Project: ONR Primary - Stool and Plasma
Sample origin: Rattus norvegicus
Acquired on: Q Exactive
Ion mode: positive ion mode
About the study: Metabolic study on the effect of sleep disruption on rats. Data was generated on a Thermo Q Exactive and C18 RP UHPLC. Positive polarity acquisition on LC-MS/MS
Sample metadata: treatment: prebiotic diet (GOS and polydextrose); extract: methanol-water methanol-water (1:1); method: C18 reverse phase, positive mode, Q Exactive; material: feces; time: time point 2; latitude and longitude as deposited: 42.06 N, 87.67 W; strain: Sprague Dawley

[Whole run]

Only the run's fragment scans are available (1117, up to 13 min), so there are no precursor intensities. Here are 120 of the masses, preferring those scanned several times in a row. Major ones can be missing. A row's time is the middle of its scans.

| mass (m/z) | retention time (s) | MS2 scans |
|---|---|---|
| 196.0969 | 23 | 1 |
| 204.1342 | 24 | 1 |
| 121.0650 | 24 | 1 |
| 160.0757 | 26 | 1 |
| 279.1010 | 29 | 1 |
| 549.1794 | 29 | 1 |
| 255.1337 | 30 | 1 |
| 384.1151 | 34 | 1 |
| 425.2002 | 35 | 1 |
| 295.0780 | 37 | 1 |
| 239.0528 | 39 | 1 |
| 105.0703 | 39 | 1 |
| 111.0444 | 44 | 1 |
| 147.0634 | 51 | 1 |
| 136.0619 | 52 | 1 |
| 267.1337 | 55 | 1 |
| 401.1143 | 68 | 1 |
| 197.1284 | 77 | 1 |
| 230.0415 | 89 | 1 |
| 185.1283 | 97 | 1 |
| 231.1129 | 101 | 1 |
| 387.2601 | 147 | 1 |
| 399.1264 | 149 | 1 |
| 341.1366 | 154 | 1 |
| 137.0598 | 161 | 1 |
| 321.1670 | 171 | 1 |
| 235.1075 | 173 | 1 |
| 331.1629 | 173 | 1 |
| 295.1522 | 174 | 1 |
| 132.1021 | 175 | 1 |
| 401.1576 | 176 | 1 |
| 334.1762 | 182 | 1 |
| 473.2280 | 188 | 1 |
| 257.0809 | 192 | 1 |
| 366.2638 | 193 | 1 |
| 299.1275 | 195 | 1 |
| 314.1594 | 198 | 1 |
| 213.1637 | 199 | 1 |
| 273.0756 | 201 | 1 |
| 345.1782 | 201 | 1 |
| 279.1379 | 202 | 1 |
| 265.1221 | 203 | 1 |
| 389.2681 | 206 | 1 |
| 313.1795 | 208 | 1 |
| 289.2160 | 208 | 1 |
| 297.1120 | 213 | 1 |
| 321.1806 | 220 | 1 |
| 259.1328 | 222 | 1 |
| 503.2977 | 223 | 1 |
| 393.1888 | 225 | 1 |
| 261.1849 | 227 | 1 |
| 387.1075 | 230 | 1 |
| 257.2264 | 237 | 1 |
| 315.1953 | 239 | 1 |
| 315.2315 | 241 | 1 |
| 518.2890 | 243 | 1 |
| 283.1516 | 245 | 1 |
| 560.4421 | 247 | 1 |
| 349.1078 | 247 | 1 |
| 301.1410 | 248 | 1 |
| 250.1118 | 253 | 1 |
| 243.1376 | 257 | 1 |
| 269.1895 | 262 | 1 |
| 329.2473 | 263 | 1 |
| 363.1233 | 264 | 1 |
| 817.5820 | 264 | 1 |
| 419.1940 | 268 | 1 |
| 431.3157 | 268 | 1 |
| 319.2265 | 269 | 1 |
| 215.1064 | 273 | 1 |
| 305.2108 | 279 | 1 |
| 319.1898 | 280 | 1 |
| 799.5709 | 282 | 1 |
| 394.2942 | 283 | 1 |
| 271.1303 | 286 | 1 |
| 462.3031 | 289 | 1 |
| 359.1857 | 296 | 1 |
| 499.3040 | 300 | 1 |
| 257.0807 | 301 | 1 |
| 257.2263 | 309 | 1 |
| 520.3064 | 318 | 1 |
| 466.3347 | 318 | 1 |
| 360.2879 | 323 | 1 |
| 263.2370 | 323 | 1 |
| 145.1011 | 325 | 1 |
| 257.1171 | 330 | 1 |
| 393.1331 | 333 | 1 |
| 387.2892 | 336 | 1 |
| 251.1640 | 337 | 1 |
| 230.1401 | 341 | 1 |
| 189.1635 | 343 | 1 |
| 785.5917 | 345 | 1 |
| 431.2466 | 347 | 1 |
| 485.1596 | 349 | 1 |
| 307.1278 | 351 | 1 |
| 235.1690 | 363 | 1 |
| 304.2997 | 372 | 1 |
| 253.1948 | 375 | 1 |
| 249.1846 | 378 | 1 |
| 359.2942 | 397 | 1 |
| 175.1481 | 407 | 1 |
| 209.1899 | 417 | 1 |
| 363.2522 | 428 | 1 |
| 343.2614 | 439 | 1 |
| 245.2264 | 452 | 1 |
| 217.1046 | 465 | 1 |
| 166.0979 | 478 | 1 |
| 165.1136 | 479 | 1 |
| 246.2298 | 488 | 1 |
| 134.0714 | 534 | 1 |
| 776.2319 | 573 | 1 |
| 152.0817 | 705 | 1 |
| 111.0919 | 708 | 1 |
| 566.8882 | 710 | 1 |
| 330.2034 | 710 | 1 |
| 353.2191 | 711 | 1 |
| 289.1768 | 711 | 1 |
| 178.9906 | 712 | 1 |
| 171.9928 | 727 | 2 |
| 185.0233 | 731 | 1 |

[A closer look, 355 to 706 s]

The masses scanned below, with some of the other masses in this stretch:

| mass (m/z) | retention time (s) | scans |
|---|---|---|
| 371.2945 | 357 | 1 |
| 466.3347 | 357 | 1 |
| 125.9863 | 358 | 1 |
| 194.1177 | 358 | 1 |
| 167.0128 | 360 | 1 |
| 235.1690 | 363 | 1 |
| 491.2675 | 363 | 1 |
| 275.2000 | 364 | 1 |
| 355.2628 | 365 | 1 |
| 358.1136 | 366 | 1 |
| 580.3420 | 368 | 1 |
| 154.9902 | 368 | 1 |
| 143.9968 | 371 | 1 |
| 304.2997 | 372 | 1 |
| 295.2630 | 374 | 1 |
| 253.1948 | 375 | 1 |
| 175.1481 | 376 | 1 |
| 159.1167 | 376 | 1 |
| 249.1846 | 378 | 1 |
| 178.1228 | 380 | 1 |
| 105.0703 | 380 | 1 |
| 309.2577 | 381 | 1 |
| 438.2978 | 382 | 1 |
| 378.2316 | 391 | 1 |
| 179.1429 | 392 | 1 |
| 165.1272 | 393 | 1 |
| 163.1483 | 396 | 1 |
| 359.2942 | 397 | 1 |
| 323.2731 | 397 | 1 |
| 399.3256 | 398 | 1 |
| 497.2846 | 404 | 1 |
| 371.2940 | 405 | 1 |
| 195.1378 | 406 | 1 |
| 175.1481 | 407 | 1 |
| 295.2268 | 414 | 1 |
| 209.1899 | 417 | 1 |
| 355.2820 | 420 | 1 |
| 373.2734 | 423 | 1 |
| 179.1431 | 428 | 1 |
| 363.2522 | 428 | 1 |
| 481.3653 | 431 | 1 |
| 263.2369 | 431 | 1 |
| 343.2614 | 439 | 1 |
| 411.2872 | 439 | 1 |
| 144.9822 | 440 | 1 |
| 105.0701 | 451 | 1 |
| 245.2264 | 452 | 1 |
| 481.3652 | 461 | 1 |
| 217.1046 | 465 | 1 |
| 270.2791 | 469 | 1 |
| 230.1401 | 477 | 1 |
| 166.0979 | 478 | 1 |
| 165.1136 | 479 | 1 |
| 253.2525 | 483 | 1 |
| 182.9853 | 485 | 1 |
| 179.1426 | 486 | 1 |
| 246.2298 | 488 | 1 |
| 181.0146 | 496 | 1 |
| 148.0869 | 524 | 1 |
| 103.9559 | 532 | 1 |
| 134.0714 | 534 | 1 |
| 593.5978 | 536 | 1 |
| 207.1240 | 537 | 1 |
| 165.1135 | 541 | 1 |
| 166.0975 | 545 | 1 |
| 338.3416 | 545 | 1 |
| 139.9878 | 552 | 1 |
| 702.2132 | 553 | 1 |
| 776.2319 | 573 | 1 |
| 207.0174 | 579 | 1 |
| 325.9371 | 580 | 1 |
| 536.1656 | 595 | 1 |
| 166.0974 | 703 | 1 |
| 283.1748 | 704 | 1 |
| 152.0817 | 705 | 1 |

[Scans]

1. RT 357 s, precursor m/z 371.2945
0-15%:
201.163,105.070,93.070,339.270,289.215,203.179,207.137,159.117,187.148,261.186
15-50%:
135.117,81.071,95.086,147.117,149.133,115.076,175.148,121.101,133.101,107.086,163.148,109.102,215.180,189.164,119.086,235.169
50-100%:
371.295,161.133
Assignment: [M+H-2H2O]+ of C25H42O4; probably Methyl Deoxycholate, COC(=O)CCC(C)C1CCC2C3CCC4CC(O)CCC4(C)C3CC(O)C12C or a near isomer. Likely class: Steroids and steroid derivatives.
Peak formulas, by exact mass: 371.295 C25H39O2+ (precursor); 339.270 C24H35O+; 261.186 C17H25O2+; 235.169 C15H23O2+; 215.180 C16H23+; 203.179 C15H23+; 201.163 C15H21+; 189.164 C14H21+; 187.148 C14H19+; 175.148 C13H19+; 163.148 C12H19+; 161.133 C12H17+; 159.117 C12H15+; 149.133 C11H17+; 147.117 C11H15+; 135.117 C10H15+; 133.101 C10H13+; 121.101 C9H13+; 119.086 C9H11+; 115.076 C6H11O2+; 109.102 C8H13+; 107.086 C8H11+; 105.070 C8H9+; 95.086 C7H11+; 93.070 C7H9+; 81.071 C6H9+
Chance of each structure: Methyl Deoxycholate, COC(=O)CCC(C)C1CCC2C3CCC4CC(O)CCC4(C)C3CC(O)C12C as [M+H-2H2O]+, p=0.25; COC(=O)CCC(C)C1CCC2C3C(O)CC4CC(O)CCC4(C)C3CCC12C as [M+H-2H2O]+, p=0.06; COC(=O)CCC(C)C1CCC2C3CCC4C=CCCC4(C)C3CC(O)C12C as [M+H-H2O]+, p=0.05; COC(=O)CCC(C)C1CCC2C3CCC4CC(O)CCC4(C)C3C(O)CC12C as [M+H-2H2O]+, p=0.05; CC(CCC(=O)O)C1(C)CCC2C3C(O)CC4CC(O)CCC4(C)C3CCC21C as [M+H-2H2O]+, p=0.03; something else, p=0.56

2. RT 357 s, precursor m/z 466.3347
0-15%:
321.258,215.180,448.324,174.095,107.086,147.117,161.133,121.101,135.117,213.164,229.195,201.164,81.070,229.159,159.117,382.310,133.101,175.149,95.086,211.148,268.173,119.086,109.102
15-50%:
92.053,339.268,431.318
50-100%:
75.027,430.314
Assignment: Tentatively CSCCNC(=O)CCC(C)C1CCC2C3CCC4CC(O)CCC4(C)C3CC(O)C12C or a related isomer (C27H47NO3S, [M+H]+). Likely class: Steroids and steroid derivatives.
Peak formulas, by exact mass: 448.324 C27H46NO2S+; 430.314 C27H44NOS+; 382.310 C26H40NO+; 339.268 C24H35O+; 321.258 C24H33+; 268.173 C15H26NOS+; 229.195 C17H25+; 229.159 C16H21O+; 215.180 C16H23+; 213.164 C16H21+; 211.148 C16H19+; 201.164 C15H21+; 175.149 C13H19+; 174.095 C8H16NOS+; 161.133 C12H17+; 159.117 C12H15+; 147.117 C11H15+; 135.117 C10H15+; 133.101 C10H13+; 121.101 C9H13+; 107.086 C8H11+; 95.086 C7H11+; 92.053 C3H10NS+; 81.070 C6H9+; 75.027 C3H7S+
Chance of each structure for C27H47NO3S [M+H]+: CSCCNC(=O)CCC(C)C1CCC2C3CCC4CC(O)CCC4(C)C3CC(O)C12C, p=0.25; CSCCNC(=O)CCC(C)C1CCC2C3C(O)CC4CC(O)CCC4(C)C3CCC12C, p=0.19; something else, p=0.56

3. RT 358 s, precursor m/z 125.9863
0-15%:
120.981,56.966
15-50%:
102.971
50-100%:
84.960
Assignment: Probably not a sample metabolite as such: calcium adduct ion, CaC3H4NO2+.

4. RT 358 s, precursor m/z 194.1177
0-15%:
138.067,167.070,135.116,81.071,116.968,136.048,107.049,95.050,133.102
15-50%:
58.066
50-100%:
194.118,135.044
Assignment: [M]+ of C11H16NO2; best candidate, uncertain: (4-carboxyphenyl)methyl-trimethylazanium, C[N+](C)(C)Cc1ccc(C(=O)O)cc1.
Peak formulas, by exact mass: 194.118 C11H16NO2+ (precursor); 135.116 C10H15+; 135.044 C8H7O2+; 81.071 C6H9+; 58.066 C3H8N+
Chance of each structure for C11H16NO2 [M]+: (4-carboxyphenyl)methyl-trimethylazanium, C[N+](C)(C)Cc1ccc(C(=O)O)cc1, p=0.56; (3-carboxyphenyl)methyl-trimethylazanium, C[N+](C)(C)Cc1cccc(C(=O)O)c1, p=0.06; something else, p=0.38

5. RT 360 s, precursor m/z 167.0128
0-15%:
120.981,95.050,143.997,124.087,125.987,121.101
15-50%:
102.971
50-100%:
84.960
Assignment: Likely inorganic or metal-containing ion.

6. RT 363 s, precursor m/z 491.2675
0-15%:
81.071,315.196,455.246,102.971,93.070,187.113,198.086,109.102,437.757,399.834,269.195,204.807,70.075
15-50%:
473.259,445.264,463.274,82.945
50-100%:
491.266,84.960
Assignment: Formula candidates: C26H45KO4P+, score 0.43. Losses from the precursor: H2O to 473.259, CO to 463.274, CH2O2 to 445.264. Small ions: 109.102 C8H13+, 93.070 C7H9+, 81.071 C6H9+.

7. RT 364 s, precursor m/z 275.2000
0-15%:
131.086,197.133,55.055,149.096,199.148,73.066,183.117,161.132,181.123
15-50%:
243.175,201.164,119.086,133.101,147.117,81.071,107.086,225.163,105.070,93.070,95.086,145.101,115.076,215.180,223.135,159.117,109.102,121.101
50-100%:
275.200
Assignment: Losses from the precursor: CH4O to 243.175, C2H4O2 to 215.180. Small ions: 159.117 C12H15+, 147.117 C11H15+, 145.101 C11H13+, 131.086 C10H11+, 121.101 C9H13+, 119.086 C9H11+, 115.076 C6H11O2+, 109.102 C8H13+, 107.086 C8H11+, 105.070 C8H9+, 95.086 C7H11+, 93.070 C7H9+, 81.071 C6H9+, 73.066 C4H9O+.

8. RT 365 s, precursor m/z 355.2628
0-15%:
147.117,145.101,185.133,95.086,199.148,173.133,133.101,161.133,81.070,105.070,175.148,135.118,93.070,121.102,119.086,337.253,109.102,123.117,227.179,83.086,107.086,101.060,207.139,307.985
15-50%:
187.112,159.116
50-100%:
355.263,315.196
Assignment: Ion C24H35O2+, likely [M+H-2H2O]+ of C24H38O4; structure open. Likely class: Steroids and steroid derivatives.
Peak formulas, by exact mass: 355.263 C24H35O2+ (precursor); 337.253 C24H33O+; 227.179 C17H23+; 207.139 C13H19O2+; 199.148 C15H19+; 187.112 C13H15O+; 185.133 C14H17+; 175.148 C13H19+; 173.133 C13H17+; 161.133 C12H17+; 159.116 C12H15+; 147.117 C11H15+; 145.101 C11H13+; 135.118 C10H15+; 133.101 C10H13+; 123.117 C9H15+; 121.102 C9H13+; 119.086 C9H11+; 109.102 C8H13+; 107.086 C8H11+; 105.070 C8H9+; 101.060 C5H9O2+; 95.086 C7H11+; 93.070 C7H9+; 83.086 C6H11+; 81.070 C6H9+

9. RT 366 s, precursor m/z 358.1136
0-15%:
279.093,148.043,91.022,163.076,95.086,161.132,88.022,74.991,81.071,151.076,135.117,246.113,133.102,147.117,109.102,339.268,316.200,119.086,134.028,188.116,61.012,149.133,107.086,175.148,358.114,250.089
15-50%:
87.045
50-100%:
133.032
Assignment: Tentative composition C16H24NO4S2+.
Peak formulas, by exact mass: 358.114 C16H24NO4S2+ (precursor); 279.093 C14H17NO3S+•; 246.113 C14H16NO3+; 163.076 C10H11O2+; 161.132 C12H17+; 151.076 C9H11O2+; 149.133 C11H17+; 148.043 C5H10NO2S+; 147.117 C11H15+; 135.117 C10H15+; 134.028 C4H8NO2S+; 133.102 C10H13+; 133.032 C5H9O2S+; 119.086 C9H11+; 109.102 C8H13+; 107.086 C8H11+; 95.086 C7H11+; 91.022 C3H7OS+; 88.022 C3H6NS+; 87.045 C4H7O2+; 81.071 C6H9+; 74.991 C2H3OS+; 61.012 C2H5S+

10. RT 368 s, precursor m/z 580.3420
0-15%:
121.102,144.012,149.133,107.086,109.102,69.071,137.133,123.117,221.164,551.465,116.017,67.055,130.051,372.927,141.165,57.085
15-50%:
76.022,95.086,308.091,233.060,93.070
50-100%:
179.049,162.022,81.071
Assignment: Ion C30H50N3O6S+, likely [M+H]+ of C30H49N3O6S; structure open. Likely class: Carboxylic acids and derivatives.
Peak formulas, by exact mass: 308.091 C10H18N3O6S+; 221.164 C13H21N2O+; 162.022 C5H8NO3S+; 149.133 C11H17+; 144.012 C5H6NO2S+; 141.165 C10H21+; 137.133 C10H17+; 130.051 C5H8NO3+; 123.117 C9H15+; 121.102 C9H13+; 116.017 C4H6NOS+; 109.102 C8H13+; 107.086 C8H11+; 95.086 C7H11+; 93.070 C7H9+; 81.071 C6H9+; 76.022 C2H6NS+; 69.071 C5H9+; 67.055 C5H7+
Chance of each structure for C30H49N3O6S [M+H]+: CC(C)=CCCC(C)=CCCC(C)=CCCC(C)=CCSCC(NC(=O)CCC(N)C(=O)O)C(=O)NCC(=O)O, p=0.47; CC(C)=CCCC(C)=CCCC(C)=CCCC(C)=CCNC(CCC(=O)NC(CS)C(=O)NCC(=O)O)C(=O)O, p=0.14; something else, p=0.39

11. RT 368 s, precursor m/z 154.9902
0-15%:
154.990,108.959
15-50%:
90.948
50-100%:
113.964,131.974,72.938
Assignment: Likely inorganic or metal-containing ion.

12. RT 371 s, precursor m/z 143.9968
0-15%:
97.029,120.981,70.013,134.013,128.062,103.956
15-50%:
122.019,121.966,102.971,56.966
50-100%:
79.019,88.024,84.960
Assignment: Small ions: 97.029 C5H5O2+, 79.019 C5H3O+.

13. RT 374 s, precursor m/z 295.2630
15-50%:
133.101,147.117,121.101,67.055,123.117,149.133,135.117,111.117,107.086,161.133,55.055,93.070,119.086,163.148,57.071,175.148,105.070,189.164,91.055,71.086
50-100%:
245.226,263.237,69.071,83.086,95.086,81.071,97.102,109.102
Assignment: Tentatively the lipid FA 18:1;O methyl ester (C19H36O3, [M+H-H2O]+).
Peak formulas, by exact mass: 263.237 C18H31O+; 245.226 C18H29+; 163.148 C12H19+; 161.133 C12H17+; 149.133 C11H17+; 147.117 C11H15+; 135.117 C10H15+; 133.101 C10H13+; 123.117 C9H15+; 121.101 C9H13+; 119.086 C9H11+; 111.117 C8H15+; 109.102 C8H13+; 107.086 C8H11+; 105.070 C8H9+; 97.102 C7H13+; 95.086 C7H11+; 93.070 C7H9+; 91.055 C7H7+; 83.086 C6H11+; 81.071 C6H9+; 71.086 C5H11+; 69.071 C5H9+; 67.055 C5H7+; 57.071 C4H9+; 55.055 C4H7+

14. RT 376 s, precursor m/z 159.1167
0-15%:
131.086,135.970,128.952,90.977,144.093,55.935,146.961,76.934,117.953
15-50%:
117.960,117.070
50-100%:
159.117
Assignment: Composition C12H15+; not identified further. This scan alone may not settle the call.

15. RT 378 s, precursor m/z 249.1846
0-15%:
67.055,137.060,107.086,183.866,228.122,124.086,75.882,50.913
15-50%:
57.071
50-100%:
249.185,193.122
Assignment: [M+H]+ of C16H24O2, probably 3',5'-Bis(tert-butyl)-4'-hydroxyacetophenone, CC(=O)c1cc(C(C)(C)C)c(O)c(C(C)(C)C)c1.
Peak formulas, by exact mass: 249.185 C16H25O2+ (precursor); 193.122 C12H17O2+; 137.060 C8H9O2+; 107.086 C8H11+; 67.055 C5H7+; 57.071 C4H9+
Chance of each structure for C16H24O2 [M+H]+: 3',5'-Bis(tert-butyl)-4'-hydroxyacetophenone, CC(=O)c1cc(C(C)(C)C)c(O)c(C(C)(C)C)c1, p=0.73; 1-(3,5-ditert-butyl-2-hydroxyphenyl)ethanone, CC(=O)c1cc(C(C)(C)C)cc(C(C)(C)C)c1O, p=0.03; 7-tert-butyl-2,2,8-trimethyl-3,4-dihydrochromen-6-ol, Cc1c2c(cc(O)c1C(C)(C)C)CCC(C)(C)O2, p=0.03; something else, p=0.21

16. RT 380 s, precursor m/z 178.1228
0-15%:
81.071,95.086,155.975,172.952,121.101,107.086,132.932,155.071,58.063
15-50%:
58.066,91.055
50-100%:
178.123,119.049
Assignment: Ion C11H16NO+, likely [M]+ of C11H16NO; structure open.
Peak formulas, by exact mass: 178.123 C11H16NO+ (precursor); 121.101 C9H13+; 119.049 C8H7O+; 107.086 C8H11+; 95.086 C7H11+; 91.055 C7H7+; 81.071 C6H9+; 58.066 C3H8N+
Chance of each structure for C11H16NO [M]+: (2-formylphenyl)methyl-trimethylazanium, C[N+](C)(C)Cc1ccccc1C=O, p=0.35; trimethyl(phenacyl)azanium, C[N+](C)(C)CC(=O)c1ccccc1, p=0.14; (3-formylphenyl)methyl-trimethylazanium, C[N+](C)(C)Cc1cccc(C=O)c1, p=0.12; (4-formylphenyl)methyl-trimethylazanium, C[N+](C)(C)Cc1ccc(C=O)cc1, p=0.10; something else, p=0.29

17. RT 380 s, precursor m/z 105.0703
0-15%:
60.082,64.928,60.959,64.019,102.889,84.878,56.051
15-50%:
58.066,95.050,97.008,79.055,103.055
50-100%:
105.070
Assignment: Composition C8H9+; not identified further. This scan alone may not settle the call.

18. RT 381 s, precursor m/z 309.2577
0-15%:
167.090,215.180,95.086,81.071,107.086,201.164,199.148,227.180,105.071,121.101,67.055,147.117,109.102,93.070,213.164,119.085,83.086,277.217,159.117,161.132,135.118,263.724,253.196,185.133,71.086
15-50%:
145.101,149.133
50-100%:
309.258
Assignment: Tentative composition C23H33+.
Peak formulas, by exact mass: 309.258 C23H33+ (precursor); 253.196 C19H25+; 227.180 C17H23+; 215.180 C16H23+; 213.164 C16H21+; 201.164 C15H21+; 199.148 C15H19+; 185.133 C14H17+; 161.132 C12H17+; 159.117 C12H15+; 149.133 C11H17+; 147.117 C11H15+; 145.101 C11H13+; 135.118 C10H15+; 121.101 C9H13+; 119.085 C9H11+; 109.102 C8H13+; 107.086 C8H11+; 105.071 C8H9+; 95.086 C7H11+; 93.070 C7H9+; 83.086 C6H11+; 81.071 C6H9+; 71.086 C5H11+; 67.055 C5H7+

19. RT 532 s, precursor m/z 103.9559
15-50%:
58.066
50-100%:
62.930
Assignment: Likely inorganic or metal-containing ion. This scan alone may not settle the call.

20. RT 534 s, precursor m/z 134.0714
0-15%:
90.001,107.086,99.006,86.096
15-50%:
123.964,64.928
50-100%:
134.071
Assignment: Tentative composition C7H8N3+.

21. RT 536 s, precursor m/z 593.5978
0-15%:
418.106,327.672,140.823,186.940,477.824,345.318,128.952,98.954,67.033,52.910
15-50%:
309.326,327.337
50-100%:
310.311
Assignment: Tentative composition C38H77N2O2+. This spectrum alone may not be enough to confirm it.
Peak formulas, by exact mass: 327.337 C20H43N2O+; 310.311 C20H40NO+; 309.326 C20H41N2+
Chance of each structure for C38H76N2O2 [M+H]+: CCCCCCCCCCCCCCCCCC(=O)NCCNC(=O)CCCCCCCCCCCCCCCCC, p=0.41; something else, p=0.59

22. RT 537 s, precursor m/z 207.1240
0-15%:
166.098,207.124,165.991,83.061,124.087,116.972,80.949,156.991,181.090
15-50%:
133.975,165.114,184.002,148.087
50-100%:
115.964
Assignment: Composition C10H15N4O+; not identified further. Another ion of the same compound would help confirm this. Some main peaks are unassigned, so the spectrum may be mixed.

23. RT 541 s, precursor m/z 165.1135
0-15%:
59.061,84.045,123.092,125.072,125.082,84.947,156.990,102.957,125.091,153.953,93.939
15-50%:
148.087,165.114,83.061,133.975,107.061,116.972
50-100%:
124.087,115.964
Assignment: Tentative composition C8H13N4+.
Peak formulas, by exact mass: 165.114 C8H13N4+ (precursor); 148.087 C8H10N3+; 125.082 C5H9N4+; 124.087 C6H10N3+; 123.092 C7H11N2+; 107.061 C6H7N2+; 83.061 C4H7N2+; 59.061 C2H7N2+

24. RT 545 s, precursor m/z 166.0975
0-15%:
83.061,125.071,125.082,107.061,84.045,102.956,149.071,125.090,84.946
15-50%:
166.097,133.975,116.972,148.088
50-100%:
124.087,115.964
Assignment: Ion C8H12N3O+, likely [M+H]+ of C8H11N3O; structure open. This scan alone may not settle the call.
Peak formulas, by exact mass: 166.097 C8H12N3O+ (precursor); 148.088 C8H10N3+; 125.071 C6H9N2O+; 124.087 C6H10N3+; 107.061 C6H7N2+; 84.045 C4H6NO+; 83.061 C4H7N2+

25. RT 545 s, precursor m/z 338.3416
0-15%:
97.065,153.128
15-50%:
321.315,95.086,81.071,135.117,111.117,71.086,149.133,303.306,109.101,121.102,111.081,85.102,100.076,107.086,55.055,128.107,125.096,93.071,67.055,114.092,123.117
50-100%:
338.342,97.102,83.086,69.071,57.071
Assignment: Tentatively the lipid FA 22:1 amide (C22H43NO, [M+H]+).
Peak formulas, by exact mass: 338.342 C22H44NO+ (precursor); 321.315 C22H41O+; 303.306 C22H39+; 153.128 C10H17O+; 149.133 C11H17+; 135.117 C10H15+; 128.107 C7H14NO+; 125.096 C8H13O+; 123.117 C9H15+; 121.102 C9H13+; 114.092 C6H12NO+; 111.117 C8H15+; 111.081 C7H11O+; 109.101 C8H13+; 107.086 C8H11+; 100.076 C5H10NO+; 97.102 C7H13+; 97.065 C6H9O+; 95.086 C7H11+; 93.071 C7H9+; 85.102 C6H13+; 83.086 C6H11+; 81.071 C6H9+; 71.086 C5H11+; 69.071 C5H9+; 67.055 C5H7+; 57.071 C4H9+; 55.055 C4H7+

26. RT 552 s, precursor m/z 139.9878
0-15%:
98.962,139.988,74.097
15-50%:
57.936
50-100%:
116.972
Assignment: Probably not a sample metabolite as such: nickel adduct ion, NiC4H6N2+.

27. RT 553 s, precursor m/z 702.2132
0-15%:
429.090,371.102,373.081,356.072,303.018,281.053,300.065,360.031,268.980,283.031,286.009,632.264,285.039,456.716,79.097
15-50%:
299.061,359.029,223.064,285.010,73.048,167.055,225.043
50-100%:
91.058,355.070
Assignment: Likely siloxane background ion.

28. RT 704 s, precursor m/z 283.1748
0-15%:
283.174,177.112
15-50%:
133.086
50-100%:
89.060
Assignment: [M+H]+ of C12H26O7, probably Hexaethylene glycol, OCCOCCOCCOCCOCCOCCO. Likely class: Organooxygen compounds.
Peak formulas, by exact mass: 283.174 C12H27O7+ (precursor); 177.112 C8H17O4+; 133.086 C6H13O3+; 89.060 C4H9O2+
Chance of each structure for C12H26O7 [M+H]+: Hexaethylene glycol, OCCOCCOCCOCCOCCOCCO, p=0.83; something else, p=0.17

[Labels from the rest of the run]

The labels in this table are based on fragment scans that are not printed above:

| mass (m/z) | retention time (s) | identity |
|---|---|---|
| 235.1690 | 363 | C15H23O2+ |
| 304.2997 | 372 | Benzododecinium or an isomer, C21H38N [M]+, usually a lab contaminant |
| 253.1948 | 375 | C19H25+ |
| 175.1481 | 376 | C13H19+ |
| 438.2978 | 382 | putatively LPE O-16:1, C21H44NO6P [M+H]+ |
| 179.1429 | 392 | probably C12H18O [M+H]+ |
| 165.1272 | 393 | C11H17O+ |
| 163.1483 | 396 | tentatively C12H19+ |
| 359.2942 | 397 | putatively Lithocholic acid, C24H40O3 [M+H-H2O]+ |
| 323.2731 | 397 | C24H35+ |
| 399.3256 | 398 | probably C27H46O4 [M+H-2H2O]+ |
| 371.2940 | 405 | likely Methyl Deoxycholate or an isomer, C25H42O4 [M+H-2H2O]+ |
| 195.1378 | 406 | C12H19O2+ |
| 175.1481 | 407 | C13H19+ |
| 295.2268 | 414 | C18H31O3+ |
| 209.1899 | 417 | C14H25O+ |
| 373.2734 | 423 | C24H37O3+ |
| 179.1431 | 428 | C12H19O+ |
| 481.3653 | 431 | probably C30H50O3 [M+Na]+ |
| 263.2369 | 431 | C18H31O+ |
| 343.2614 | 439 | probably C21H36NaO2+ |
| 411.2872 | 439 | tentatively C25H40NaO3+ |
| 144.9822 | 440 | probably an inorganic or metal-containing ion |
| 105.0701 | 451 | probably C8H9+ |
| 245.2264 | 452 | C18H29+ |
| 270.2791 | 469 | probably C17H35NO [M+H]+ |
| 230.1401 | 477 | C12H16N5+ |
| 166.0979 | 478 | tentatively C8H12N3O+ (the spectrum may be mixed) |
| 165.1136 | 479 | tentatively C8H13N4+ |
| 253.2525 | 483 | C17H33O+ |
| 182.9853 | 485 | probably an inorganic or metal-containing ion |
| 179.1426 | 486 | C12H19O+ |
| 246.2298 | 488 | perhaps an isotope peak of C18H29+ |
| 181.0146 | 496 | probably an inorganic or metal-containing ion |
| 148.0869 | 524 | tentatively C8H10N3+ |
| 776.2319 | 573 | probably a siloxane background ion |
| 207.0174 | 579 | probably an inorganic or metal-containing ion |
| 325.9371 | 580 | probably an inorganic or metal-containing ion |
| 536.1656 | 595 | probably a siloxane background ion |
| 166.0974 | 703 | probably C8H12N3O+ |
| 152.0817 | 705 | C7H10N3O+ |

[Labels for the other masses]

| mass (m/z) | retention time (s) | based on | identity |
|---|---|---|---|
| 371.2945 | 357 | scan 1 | likely Methyl Deoxycholate or an isomer, C25H42O4 [M+H-2H2O]+ |
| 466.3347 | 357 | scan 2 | tentatively CSCCNC(=O)CCC(C)C1CCC2C3CCC4CC(O)CCC4(C)C3CC(O)C12C or an isomer, C27H47NO3S [M+H]+ |
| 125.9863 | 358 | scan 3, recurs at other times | probably a calcium adduct ion (perhaps background, or a peak's tail) |
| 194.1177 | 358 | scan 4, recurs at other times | tentatively (4-carboxyphenyl)methyl-trimethylazanium, C11H16NO2 [M]+, usually a lab contaminant (perhaps background, or a peak's tail) |
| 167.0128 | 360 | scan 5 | probably an inorganic or metal-containing ion |
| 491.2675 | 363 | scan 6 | unknown |
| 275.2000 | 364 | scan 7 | unknown |
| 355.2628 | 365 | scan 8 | probably C24H38O4 [M+H-2H2O]+ |
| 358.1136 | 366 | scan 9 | tentatively C16H24NO4S2+ |
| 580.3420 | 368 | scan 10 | probably C30H49N3O6S [M+H]+ |
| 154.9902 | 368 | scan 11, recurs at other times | probably an inorganic or metal-containing ion (perhaps background, or a peak's tail) |
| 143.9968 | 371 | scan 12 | unknown |
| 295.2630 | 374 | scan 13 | tentatively FA 18:1;O methyl ester, C19H36O3 [M+H-H2O]+ |
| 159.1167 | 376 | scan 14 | probably C12H15+ |
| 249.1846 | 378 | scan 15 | likely 3',5'-Bis(tert-butyl)-4'-hydroxyacetophenone, C16H24O2 [M+H]+, usually a lab contaminant |
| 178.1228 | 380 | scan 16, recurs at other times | probably C11H16NO [M]+ (perhaps background, or a peak's tail) |
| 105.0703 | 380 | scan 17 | probably C8H9+ |
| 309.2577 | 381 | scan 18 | tentatively C23H33+ |
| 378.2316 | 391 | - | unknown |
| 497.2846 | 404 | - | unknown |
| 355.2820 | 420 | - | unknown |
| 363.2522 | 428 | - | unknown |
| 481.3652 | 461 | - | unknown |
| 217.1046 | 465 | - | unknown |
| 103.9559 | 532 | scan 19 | probably an inorganic or metal-containing ion |
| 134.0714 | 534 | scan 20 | tentatively C7H8N3+ |
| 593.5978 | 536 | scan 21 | tentatively C38H77N2O2+ |
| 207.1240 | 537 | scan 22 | probably C10H15N4O+ (the spectrum may be mixed) |
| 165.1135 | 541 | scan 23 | tentatively C8H13N4+ |
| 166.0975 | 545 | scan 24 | probably C8H11N3O [M+H]+ |
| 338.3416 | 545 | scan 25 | tentatively FA 22:1 amide, C22H43NO [M+H]+, usually a lab contaminant |
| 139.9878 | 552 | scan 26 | probably a nickel adduct ion |
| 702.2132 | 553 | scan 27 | probably a siloxane background ion |
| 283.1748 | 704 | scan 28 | likely Hexaethylene glycol, C12H26O7 [M+H]+, usually a lab contaminant |